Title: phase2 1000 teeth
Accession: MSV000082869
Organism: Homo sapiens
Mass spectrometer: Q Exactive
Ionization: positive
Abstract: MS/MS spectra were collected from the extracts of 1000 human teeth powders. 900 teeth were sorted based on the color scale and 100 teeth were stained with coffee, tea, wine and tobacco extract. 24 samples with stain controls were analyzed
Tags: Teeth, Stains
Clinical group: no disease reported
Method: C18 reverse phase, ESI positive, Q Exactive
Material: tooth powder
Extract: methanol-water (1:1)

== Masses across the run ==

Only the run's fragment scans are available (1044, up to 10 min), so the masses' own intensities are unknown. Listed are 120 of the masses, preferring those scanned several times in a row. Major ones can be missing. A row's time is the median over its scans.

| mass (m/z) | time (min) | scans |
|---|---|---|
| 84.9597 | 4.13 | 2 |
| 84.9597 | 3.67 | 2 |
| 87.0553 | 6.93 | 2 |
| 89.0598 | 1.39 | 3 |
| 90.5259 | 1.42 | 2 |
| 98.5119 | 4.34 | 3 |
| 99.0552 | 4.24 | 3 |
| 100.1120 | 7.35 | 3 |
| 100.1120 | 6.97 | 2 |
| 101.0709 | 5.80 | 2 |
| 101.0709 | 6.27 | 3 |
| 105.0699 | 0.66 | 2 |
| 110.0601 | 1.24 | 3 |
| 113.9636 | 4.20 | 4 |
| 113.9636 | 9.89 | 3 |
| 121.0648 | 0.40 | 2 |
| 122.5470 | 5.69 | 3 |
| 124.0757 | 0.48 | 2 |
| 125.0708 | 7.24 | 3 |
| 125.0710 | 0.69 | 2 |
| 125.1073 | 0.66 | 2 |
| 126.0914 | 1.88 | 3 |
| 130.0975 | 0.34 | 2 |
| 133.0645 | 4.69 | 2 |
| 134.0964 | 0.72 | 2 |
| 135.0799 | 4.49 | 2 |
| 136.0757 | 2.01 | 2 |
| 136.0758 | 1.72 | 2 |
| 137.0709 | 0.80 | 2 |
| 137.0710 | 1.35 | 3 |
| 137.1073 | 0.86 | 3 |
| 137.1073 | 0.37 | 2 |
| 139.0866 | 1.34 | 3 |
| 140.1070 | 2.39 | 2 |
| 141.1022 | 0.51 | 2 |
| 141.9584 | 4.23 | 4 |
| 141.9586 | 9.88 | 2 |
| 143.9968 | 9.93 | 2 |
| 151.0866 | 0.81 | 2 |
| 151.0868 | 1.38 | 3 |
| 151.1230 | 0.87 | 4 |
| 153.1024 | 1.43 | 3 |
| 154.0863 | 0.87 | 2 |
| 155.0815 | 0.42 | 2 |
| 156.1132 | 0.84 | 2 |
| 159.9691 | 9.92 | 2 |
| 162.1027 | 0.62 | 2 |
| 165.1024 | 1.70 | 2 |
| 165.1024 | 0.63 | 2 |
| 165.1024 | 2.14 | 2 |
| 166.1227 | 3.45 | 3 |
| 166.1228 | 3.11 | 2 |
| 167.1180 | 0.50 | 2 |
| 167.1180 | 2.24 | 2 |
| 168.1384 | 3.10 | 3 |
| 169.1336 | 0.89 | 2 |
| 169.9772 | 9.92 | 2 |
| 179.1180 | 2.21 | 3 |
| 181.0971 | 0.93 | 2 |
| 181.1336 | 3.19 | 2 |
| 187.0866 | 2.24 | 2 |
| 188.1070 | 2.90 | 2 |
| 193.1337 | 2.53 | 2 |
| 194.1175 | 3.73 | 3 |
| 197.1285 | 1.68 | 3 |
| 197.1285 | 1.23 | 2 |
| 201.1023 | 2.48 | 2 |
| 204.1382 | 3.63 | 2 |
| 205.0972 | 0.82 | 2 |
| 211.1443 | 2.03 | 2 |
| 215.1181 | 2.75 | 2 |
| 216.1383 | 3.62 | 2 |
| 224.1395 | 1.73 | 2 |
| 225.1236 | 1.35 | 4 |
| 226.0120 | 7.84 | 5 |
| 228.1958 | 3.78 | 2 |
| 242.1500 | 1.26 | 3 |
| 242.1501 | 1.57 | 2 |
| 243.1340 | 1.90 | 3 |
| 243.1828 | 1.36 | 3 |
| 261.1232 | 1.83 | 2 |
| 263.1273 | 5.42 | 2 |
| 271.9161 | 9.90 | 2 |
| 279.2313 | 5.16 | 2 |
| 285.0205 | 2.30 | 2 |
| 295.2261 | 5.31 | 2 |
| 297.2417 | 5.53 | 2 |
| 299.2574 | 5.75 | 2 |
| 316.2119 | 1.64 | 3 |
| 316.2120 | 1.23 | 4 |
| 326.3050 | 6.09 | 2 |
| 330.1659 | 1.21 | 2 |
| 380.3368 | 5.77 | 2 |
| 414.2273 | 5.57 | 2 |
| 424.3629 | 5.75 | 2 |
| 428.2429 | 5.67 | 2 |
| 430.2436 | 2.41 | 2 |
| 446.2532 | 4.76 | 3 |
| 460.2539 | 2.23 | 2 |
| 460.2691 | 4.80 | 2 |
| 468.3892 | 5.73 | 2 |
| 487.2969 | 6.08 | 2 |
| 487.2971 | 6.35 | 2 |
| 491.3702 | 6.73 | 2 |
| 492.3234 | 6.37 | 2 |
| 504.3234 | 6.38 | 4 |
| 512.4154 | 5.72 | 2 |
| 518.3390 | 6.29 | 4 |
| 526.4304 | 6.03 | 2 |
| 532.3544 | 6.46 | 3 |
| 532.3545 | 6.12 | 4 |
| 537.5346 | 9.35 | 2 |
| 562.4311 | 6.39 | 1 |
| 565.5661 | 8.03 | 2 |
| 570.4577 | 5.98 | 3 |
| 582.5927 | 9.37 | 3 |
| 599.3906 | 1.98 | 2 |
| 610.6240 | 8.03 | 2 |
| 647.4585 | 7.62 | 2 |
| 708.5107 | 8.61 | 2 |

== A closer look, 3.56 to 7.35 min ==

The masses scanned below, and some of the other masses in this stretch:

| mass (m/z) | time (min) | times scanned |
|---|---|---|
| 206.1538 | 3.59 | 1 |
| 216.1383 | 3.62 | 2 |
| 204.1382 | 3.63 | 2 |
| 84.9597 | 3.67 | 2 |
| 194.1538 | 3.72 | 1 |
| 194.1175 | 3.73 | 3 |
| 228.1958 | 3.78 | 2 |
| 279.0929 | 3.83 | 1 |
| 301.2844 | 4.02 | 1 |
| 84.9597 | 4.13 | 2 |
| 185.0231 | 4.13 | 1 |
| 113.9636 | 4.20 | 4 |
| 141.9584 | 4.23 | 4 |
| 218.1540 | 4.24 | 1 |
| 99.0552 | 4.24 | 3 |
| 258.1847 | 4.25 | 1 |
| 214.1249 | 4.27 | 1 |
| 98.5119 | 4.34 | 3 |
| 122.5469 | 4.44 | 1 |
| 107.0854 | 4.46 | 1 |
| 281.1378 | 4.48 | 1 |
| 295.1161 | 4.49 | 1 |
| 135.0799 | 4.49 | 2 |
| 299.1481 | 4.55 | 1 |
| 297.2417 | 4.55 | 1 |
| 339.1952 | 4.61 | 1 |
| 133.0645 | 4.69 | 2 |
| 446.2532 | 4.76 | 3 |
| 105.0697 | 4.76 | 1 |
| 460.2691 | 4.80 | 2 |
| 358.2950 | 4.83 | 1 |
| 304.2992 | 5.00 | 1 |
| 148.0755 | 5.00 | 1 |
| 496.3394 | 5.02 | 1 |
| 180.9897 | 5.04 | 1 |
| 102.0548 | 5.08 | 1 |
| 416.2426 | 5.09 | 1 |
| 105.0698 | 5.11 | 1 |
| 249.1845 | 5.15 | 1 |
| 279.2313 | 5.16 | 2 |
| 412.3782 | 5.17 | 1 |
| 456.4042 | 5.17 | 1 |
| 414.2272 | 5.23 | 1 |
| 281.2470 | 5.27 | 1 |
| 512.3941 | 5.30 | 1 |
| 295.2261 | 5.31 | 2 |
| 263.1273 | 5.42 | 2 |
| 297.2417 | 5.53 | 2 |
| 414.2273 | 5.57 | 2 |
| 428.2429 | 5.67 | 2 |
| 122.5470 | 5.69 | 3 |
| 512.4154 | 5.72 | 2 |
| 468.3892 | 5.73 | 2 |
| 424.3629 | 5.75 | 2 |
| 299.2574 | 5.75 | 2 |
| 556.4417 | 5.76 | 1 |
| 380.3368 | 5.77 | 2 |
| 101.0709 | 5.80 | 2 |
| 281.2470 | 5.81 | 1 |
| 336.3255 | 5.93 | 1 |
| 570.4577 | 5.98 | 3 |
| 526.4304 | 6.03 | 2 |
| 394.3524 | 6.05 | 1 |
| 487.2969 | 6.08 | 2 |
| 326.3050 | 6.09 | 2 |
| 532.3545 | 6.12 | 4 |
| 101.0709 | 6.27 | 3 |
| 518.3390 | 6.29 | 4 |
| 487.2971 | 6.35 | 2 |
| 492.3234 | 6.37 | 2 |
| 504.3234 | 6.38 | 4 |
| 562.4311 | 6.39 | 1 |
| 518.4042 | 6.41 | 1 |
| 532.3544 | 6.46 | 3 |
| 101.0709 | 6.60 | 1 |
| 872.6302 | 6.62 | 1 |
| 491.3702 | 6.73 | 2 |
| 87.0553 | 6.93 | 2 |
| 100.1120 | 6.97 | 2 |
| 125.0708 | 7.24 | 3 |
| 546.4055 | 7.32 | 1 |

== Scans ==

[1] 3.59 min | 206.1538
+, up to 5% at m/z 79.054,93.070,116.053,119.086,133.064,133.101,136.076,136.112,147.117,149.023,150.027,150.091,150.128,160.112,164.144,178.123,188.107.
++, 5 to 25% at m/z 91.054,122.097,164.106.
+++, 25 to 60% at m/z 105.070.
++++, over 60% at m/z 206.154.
Ion formula probably C13H20NO+. This spectrum alone may not be enough to confirm it. Estimated probability 0.80.
Peak assignments: 91.054: C7H7+; 105.070: C8H9+; 119.086: C9H11+; 122.097: C8H12N+; 136.076: C8H10NO+; 136.112: C9H14N+; 147.117: C11H15+; 150.091: C9H12NO+; 164.106: C10H14NO+; 164.144: C11H18N+; 206.154: C13H20NO+ precursor
Candidates for C13H19NO [M+H]+, with the chance of each: N-(2-phenylethyl)pentanamide, CCCCC(=O)NCCc1ccccc1, p=14%; 3-methyl-n-(2-phenylethyl)butanamide, CC(C)CC(=O)NCCc1ccccc1, p=13%; something else, p=73%

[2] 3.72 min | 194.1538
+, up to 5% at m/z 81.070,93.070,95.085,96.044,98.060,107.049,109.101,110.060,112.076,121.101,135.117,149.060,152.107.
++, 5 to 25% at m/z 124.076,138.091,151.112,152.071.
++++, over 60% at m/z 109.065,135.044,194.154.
Likely formula C12H19NO ([M+H]+, ion C12H20NO+). Estimated probability 0.84.
Peak assignments: 107.049: C7H7O+; 109.065: C7H9O+; 110.060: C6H8NO+; 124.076: C7H10NO+; 138.091: C8H12NO+; 151.112: C10H15O+; 152.107: C9H14NO+; 194.154: C12H20NO+ precursor

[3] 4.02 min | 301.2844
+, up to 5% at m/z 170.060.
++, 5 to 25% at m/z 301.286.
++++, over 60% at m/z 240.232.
Likely formula C17H36N2O2 ([M+H]+, ion C17H37N2O2+). Estimated probability 0.82.
Peak assignments: 240.232: C15H30NO+; 301.286: C17H37N2O2+ precursor
Candidates for C17H36N2O2 [M+H]+, with the chance of each: lauramidopropyl dimethylamine oxide, CCCCCCCCCCCC(=O)NCCC[N+](C)(C)[O-], p=47%; N-[2-(2-hydroxyethylamino)ethyl]tridecanamide, CCCCCCCCCCCCC(=O)NCCNCCO, p=8%; N-[3-(2-hydroxyethylamino)propyl]dodecanamide, CCCCCCCCCCCC(=O)NCCCNCCO, p=6%; something else, p=39%

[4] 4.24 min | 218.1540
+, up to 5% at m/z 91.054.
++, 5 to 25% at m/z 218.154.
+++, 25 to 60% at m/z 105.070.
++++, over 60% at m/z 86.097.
Likely formula C14H19NO ([M+H]+, ion C14H20NO+). Estimated probability 0.78.
Peak assignments: 86.097: C5H12N+; 105.070: C8H9+; 218.154: C14H20NO+ precursor

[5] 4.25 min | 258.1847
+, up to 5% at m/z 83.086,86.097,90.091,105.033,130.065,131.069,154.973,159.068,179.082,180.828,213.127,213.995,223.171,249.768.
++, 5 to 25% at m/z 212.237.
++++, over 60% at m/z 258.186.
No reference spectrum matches. No formula scored well. Fragments with one fitting formula: 130.065 C9H8N+, 90.091 C4H12NO+, 86.097 C5H12N+, 83.086 C6H11+.

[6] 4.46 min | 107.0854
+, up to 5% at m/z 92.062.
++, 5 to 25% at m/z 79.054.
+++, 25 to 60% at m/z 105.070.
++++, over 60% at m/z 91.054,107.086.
Ion formula C8H11+; adduct and structure open. Estimated probability 1.00.
Peak assignments: 79.054: C6H7+; 91.054: C7H7+; 107.086: C8H11+ precursor
Candidates for C8H12O [M+H-H2O]+, with the chance of each: 2,5-dimethylcyclohexa-2,4-dien-1-ol, CC1=CC=C(C)C(O)C1, p=7%; 1,5-dimethylcyclohexa-2,4-dien-1-ol, CC1=CC=CC(C)(O)C1, p=6%; 1,4-dimethylcyclohexa-2,4-dien-1-ol, CC1=CCC(C)(O)C=C1, p=5%; something else, p=82%

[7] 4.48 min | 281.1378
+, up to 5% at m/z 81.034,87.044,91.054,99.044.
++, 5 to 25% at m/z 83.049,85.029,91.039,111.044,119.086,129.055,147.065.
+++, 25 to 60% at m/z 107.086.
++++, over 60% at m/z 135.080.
Ion formula C15H21O5+; adduct and structure open. Estimated probability 0.99.
Peak assignments: 81.034: C5H5O+; 83.049: C5H7O+; 85.029: C4H5O2+; 91.039: C3H7O3+; 107.086: C8H11+; 111.044: C6H7O2+; 119.086: C9H11+; 129.055: C6H9O3+; 135.080: C9H11O+; 147.065: C6H11O4+
Candidates for C15H22O6 [M+H-H2O]+, with the chance of each: Cc1ccc(C2OC(CO)C(O)C(C(O)CO)O2)cc1C, p=9%; Cc1ccc(C2OCC(O)C(C(O)C(O)CO)O2)c(C)c1, p=5%; something else, p=86%

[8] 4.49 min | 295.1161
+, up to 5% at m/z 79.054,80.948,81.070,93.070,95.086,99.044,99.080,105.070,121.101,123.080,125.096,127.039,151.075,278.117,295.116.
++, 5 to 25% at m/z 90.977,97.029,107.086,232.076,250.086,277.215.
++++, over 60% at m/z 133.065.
Ion formula probably C15H19O6+. This scan alone may not settle the call. Estimated probability 0.88.
Peak assignments: 97.029: C5H5O2+; 107.086: C8H11+; 127.039: C6H7O3+; 133.065: C9H9O+; 295.116: C15H19O6+ precursor

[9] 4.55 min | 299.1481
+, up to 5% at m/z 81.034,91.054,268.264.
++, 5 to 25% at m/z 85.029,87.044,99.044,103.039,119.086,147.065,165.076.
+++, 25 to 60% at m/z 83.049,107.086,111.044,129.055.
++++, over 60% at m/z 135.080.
Likely formula C15H22O6 ([M+H]+, ion C15H23O6+). Estimated probability 0.98.
Peak assignments: 83.049: C5H7O+; 85.029: C4H5O2+; 87.044: C4H7O2+; 99.044: C5H7O2+; 103.039: C4H7O3+; 107.086: C8H11+; 111.044: C6H7O2+; 119.086: C9H11+; 129.055: C6H9O3+; 135.080: C9H11O+; 147.065: C6H11O4+; 165.076: C6H13O5+
Candidates for C15H22O6 [M+H]+, with the chance of each: Cc1ccc(C2OCC(O)C(C(O)C(O)CO)O2)cc1C, p=11%; Cc1ccc(C2OC(CO)C(O)C(C(O)CO)O2)cc1C, p=8%; Cc1ccc(C2OCC(O)C(C(O)C(O)CO)O2)c(C)c1, p=6%; something else, p=75%

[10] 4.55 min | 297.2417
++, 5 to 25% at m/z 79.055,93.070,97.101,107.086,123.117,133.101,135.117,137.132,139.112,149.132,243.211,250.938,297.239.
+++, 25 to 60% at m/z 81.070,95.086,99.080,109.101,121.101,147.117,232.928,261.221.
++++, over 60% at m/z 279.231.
Ion formula C18H33O3+; adduct and structure open. Estimated probability 1.00.
Peak assignments: 79.055: C6H7+; 81.070: C6H9+; 93.070: C7H9+; 95.086: C7H11+; 97.101: C7H13+; 99.080: C6H11O+; 107.086: C8H11+; 109.101: C8H13+; 121.101: C9H13+; 123.117: C9H15+; 133.101: C10H13+; 135.117: C10H15+; 137.132: C10H17+; 139.112: C9H15O+; 147.117: C11H15+; 149.132: C11H17+; 243.211: C18H27+; 261.221: C18H29O+; 279.231: C18H31O2+; 297.239: C18H33O3+ precursor

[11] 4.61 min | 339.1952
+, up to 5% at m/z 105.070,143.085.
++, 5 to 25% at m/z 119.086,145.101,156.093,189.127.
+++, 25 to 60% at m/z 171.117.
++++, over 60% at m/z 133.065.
Ion formula C22H27O3+; adduct and structure open. Estimated probability 1.00. Class: Benzene and substituted derivatives.
Peak assignments: 119.086: C9H11+; 133.065: C9H9O+; 145.101: C11H13+; 156.093: C12H12+•; 171.117: C13H15+; 189.127: C13H17O+

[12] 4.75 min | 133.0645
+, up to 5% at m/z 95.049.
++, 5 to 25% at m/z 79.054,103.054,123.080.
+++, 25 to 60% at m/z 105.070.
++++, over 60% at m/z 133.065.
Ion formula C9H9O+; adduct and structure open. Estimated probability 1.00. Class: Benzene and substituted derivatives.
Peak assignments: 79.054: C6H7+; 103.054: C8H7+; 105.070: C8H9+; 133.065: C9H9O+ precursor

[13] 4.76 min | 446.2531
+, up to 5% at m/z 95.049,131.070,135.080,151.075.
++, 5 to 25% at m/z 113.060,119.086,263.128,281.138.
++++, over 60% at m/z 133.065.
Likely formula C25H32O6 ([M+NH4]+, ion C25H36NO6+). Estimated probability 0.91.
Peak assignments: 113.060: C6H9O2+; 119.086: C9H11+; 131.070: C6H11O3+; 133.065: C9H9O+; 263.128: C15H19O4+; 281.138: C15H21O5+
Candidates for C25H32O6 [M+NH4]+, with the chance of each: Cc1ccc(C2OC3COC(c4ccc(C(C)C)cc4)OC3C(C(O)CO)O2)cc1C, p=18%; Cc1ccc(C2OCC3OC(c4ccc(C(C)C)cc4)OC(C(O)CO)C3O2)cc1C, p=10%; Cc1ccc(C2OC(C(O)CO)C3OC(c4ccc(C)c(C)c4)OC(C)C3O2)cc1C, p=5%; something else, p=67%

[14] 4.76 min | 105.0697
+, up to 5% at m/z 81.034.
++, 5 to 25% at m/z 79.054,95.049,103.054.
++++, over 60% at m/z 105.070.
Ion formula C8H9+; adduct and structure open. Estimated probability 1.00.
Peak assignments: 79.054: C6H7+; 105.070: C8H9+ precursor

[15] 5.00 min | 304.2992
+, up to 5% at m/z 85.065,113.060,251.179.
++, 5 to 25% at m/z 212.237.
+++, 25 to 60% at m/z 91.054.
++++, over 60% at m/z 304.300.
Benzododecinium, CCCCCCCCCCCC[N+](C)(C)Cc1ccccc1 or a close isomer (C21H38N, [M]+). Estimated probability 0.97. Class: Benzene and substituted derivatives.
Peak assignments: 91.054: C7H7+; 212.237: C14H30N+; 304.300: C21H38N+ precursor

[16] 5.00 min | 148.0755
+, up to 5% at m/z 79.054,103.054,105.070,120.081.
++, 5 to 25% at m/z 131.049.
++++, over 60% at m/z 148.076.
Ion formula C9H10NO+; adduct and structure open. Estimated probability 1.00.
Peak assignments: 79.054: C6H7+; 103.054: C8H7+; 105.070: C8H9+; 120.081: C8H10N+; 131.049: C9H7O+; 148.076: C9H10NO+ precursor

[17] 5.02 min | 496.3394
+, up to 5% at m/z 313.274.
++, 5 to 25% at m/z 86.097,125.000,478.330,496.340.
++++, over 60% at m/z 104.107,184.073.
[M+H]+ of LPC 16:0, C24H50NO7P (rule-based lipid annotation).
Peak assignments: 86.097: C5H12N+; 104.107: C5H14NO+; 125.000: C2H6O4P+; 184.073: C5H15NO4P+; 478.330: C24H49NO6P+; 496.340: C24H51NO7P+ precursor

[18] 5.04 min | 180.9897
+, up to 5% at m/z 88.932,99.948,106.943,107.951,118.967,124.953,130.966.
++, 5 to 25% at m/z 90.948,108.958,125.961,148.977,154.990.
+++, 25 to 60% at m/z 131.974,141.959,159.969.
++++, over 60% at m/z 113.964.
Reads as inorganic or metal-containing ion. Estimated probability 0.80.

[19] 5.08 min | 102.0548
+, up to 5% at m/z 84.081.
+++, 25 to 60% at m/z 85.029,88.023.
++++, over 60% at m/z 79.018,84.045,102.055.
Likely formula C4H7NO2 ([M+H]+, ion C4H8NO2+). Estimated probability 0.99.
Peak assignments: 84.045: C4H6NO+; 85.029: C4H5O2+; 102.055: C4H8NO2+ precursor
Candidates, with the chance of each: .gamma.-Amino-.beta.-hydroxybutyric acid, NCC(O)CC(=O)O as [M+H-H2O]+, p=19%; 4-aminobut-2-enoic acid, NCC=CC(=O)O as [M+H]+, p=4%; 3-iminobutanoic acid, CC(=N)CC(=O)O as [M+H]+, p=3%; something else, p=74%

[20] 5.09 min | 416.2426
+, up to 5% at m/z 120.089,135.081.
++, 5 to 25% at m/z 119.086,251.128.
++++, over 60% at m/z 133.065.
Ion formula C24H34NO5+; adduct and structure open. Estimated probability 0.97.
Peak assignments: 119.086: C9H11+; 133.065: C9H9O+; 251.128: C14H19O4+

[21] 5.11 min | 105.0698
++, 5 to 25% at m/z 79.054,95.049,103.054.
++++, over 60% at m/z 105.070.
Ion formula C8H9+; adduct and structure open. Estimated probability 1.00.
Peak assignments: 79.054: C6H7+; 105.070: C8H9+ precursor

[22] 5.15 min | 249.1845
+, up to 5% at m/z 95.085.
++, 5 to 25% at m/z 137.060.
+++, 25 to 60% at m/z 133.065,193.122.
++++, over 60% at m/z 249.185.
Ion formula C16H25O2+; adduct and structure open. Estimated probability 1.00.
Peak assignments: 133.065: C9H9O+; 137.060: C8H9O2+; 193.122: C12H17O2+; 249.185: C16H25O2+ precursor

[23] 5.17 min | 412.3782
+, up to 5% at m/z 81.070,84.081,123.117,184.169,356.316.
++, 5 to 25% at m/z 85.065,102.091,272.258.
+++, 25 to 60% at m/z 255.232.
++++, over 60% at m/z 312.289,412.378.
Likely formula C25H49NO3 ([M+H]+, ion C25H50NO3+). Estimated probability 0.90. Class: Fatty Acyls.
Peak assignments: 84.081: C5H10N+; 85.065: C5H9O+; 102.091: C5H12NO+; 123.117: C9H15+; 255.232: C16H31O2+; 272.258: C16H34NO2+; 312.289: C19H38NO2+; 412.378: C25H50NO3+ precursor
Candidates for C25H49NO3 [M+H]+, with the chance of each: CCCCCCCCCCCCCC(=O)OCCN1C(C)(C)CC(O)CC1(C)C (in silico), p=18%; something else, p=82%

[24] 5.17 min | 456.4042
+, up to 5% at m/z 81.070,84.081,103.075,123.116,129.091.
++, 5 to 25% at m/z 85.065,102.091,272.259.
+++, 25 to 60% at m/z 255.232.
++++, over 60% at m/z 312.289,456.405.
Ion formula C27H54NO4+; adduct and structure open. Estimated probability 0.99. Class: Fatty Acyls.
Peak assignments: 85.065: C5H9O+; 102.091: C5H12NO+; 123.116: C9H15+; 129.091: C7H13O2+; 255.232: C16H31O2+; 272.259: C16H34NO2+; 312.289: C19H38NO2+; 456.405: C27H54NO4+ precursor

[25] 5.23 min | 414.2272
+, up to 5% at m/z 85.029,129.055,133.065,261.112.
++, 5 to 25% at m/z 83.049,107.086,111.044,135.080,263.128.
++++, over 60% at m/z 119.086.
Ion formula C24H32NO5+; adduct and structure open. Estimated probability 0.96.
Peak assignments: 83.049: C5H7O+; 107.086: C8H11+; 111.044: C6H7O2+; 119.086: C9H11+; 135.080: C9H11O+; 263.128: C15H19O4+

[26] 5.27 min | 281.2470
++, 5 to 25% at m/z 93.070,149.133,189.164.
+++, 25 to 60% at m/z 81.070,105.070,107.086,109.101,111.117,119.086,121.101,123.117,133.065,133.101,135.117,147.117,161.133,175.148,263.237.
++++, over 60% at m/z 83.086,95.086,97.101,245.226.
Ion formula C18H33O2+; adduct and structure open. Estimated probability 1.00. Class: Fatty Acyls.
Peak assignments: 81.070: C6H9+; 83.086: C6H11+; 93.070: C7H9+; 95.086: C7H11+; 97.101: C7H13+; 105.070: C8H9+; 107.086: C8H11+; 109.101: C8H13+; 111.117: C8H15+; 119.086: C9H11+; 121.101: C9H13+; 123.117: C9H15+; 133.101: C10H13+; 135.117: C10H15+; 147.117: C11H15+; 149.133: C11H17+; 245.226: C18H29+; 263.237: C18H31O+

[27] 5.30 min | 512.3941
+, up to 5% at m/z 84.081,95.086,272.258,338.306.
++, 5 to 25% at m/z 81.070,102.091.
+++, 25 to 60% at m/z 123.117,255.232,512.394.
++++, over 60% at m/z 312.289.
Ion formula probably C29H54NO6+. Estimated probability 0.77.
Peak assignments: 81.070: C6H9+; 84.081: C5H10N+; 102.091: C5H12NO+; 123.117: C9H15+; 255.232: C16H31O2+; 312.289: C19H38NO2+; 338.306: C21H40NO2+; 512.394: C29H54NO6+ precursor

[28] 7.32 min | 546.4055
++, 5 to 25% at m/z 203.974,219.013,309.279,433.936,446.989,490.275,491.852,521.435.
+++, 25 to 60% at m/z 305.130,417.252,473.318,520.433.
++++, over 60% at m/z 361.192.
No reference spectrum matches. Formula candidates: C35H52N3O2+ 0.10.

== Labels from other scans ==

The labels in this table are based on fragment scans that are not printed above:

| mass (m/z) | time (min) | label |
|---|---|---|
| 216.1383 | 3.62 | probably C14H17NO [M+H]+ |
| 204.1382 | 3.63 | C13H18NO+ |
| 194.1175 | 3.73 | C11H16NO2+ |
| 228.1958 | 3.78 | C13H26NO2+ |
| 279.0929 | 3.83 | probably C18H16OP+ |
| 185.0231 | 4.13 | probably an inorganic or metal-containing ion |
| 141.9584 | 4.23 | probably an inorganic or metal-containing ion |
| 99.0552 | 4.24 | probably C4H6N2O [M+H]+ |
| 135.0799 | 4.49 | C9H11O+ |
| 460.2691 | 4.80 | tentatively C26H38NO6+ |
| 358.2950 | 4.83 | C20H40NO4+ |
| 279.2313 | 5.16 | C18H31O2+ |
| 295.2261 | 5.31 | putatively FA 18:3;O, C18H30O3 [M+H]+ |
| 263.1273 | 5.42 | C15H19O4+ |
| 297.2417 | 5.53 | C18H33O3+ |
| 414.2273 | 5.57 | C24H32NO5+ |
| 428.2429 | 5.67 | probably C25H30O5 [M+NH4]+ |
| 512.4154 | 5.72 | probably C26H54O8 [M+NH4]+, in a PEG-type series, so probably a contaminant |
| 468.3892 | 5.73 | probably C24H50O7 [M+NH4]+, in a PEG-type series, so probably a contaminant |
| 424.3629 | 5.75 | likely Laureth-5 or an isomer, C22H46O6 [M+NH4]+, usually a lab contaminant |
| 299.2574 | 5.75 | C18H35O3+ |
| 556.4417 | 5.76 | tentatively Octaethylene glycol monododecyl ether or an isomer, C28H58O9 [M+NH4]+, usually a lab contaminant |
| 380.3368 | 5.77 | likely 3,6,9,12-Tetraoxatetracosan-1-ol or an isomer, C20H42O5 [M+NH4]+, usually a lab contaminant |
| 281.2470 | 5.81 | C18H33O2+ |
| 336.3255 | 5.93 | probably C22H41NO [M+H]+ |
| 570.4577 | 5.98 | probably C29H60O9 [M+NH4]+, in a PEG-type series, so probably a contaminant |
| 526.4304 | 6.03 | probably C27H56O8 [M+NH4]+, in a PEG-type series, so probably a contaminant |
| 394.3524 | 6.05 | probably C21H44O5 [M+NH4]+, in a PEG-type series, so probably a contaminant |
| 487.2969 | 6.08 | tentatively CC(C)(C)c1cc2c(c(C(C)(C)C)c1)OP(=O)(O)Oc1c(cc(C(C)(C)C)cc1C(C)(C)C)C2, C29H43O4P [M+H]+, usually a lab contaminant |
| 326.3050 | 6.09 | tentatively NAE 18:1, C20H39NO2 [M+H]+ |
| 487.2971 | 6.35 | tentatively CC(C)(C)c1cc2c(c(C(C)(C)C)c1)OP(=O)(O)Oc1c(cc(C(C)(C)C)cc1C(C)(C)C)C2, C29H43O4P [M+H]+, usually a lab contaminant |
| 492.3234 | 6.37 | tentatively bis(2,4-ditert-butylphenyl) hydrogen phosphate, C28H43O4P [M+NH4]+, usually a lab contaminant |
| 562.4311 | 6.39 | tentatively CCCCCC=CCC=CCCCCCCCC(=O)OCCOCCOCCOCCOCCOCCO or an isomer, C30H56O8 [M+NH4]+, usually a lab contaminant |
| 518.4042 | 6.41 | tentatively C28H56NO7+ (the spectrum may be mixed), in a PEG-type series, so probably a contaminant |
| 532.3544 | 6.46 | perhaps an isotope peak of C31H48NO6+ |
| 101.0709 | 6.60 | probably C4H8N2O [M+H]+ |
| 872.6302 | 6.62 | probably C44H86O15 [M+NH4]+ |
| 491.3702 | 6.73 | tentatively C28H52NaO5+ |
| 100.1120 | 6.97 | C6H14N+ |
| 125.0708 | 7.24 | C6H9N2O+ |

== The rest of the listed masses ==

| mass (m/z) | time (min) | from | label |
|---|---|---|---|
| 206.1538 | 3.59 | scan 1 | tentatively C13H20NO+ |
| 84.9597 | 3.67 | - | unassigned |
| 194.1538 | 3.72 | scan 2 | probably C12H19NO [M+H]+ |
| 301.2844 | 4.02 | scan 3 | probably C17H36N2O2 [M+H]+ |
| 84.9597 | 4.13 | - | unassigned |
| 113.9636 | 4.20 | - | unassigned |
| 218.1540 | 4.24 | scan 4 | probably C14H19NO [M+H]+ |
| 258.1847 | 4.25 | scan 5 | unassigned |
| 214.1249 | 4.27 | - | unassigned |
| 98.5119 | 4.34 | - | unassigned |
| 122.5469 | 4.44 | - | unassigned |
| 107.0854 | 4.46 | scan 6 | C8H11+ |
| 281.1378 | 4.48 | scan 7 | C15H21O5+ |
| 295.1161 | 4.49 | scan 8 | tentatively C15H19O6+ |
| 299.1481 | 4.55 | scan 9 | probably C15H22O6 [M+H]+ |
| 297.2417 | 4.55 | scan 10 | C18H33O3+ |
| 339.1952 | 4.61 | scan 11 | C22H27O3+ |
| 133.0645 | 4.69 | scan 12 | C9H9O+ |
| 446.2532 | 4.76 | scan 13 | probably C25H32O6 [M+NH4]+ |
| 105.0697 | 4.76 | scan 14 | C8H9+ |
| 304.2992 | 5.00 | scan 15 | Benzododecinium or an isomer, C21H38N [M]+, usually a lab contaminant |
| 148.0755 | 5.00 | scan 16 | C9H10NO+ |
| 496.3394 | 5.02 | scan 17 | LPC 16:0, C24H50NO7P [M+H]+ |
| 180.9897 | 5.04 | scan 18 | probably an inorganic or metal-containing ion |
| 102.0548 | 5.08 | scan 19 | probably C4H7NO2 [M+H]+ |
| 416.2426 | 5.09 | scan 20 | C24H34NO5+ |
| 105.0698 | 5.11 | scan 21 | C8H9+ |
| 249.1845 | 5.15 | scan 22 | C16H25O2+ |
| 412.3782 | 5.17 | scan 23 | probably C25H49NO3 [M+H]+ |
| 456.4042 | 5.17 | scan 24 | C27H54NO4+ |
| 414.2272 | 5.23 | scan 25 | C24H32NO5+ |
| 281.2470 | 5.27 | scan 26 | C18H33O2+ |
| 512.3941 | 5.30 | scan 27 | tentatively C29H54NO6+ |
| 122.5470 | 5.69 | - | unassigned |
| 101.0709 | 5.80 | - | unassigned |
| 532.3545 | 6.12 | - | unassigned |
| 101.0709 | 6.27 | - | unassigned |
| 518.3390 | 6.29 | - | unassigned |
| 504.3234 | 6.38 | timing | probably [M+NH4]+ of the molecule that gives 487.2971 (C29H43O4P), usually a lab contaminant |
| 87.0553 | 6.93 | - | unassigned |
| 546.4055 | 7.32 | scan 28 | unassigned |

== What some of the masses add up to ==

- At 6.35 min, 2 masses probably come from one molecule, tentatively CC(C)(C)c1cc2c(c(C(C)(C)C)c1)OP(=O)(O)Oc1c(cc(C(C)(C)C)cc1C(C)(C)C)C2 (C29H43O4P), usually a lab contaminant: 487.2971 [M+H]+ and 504.3234 [M+NH4]+.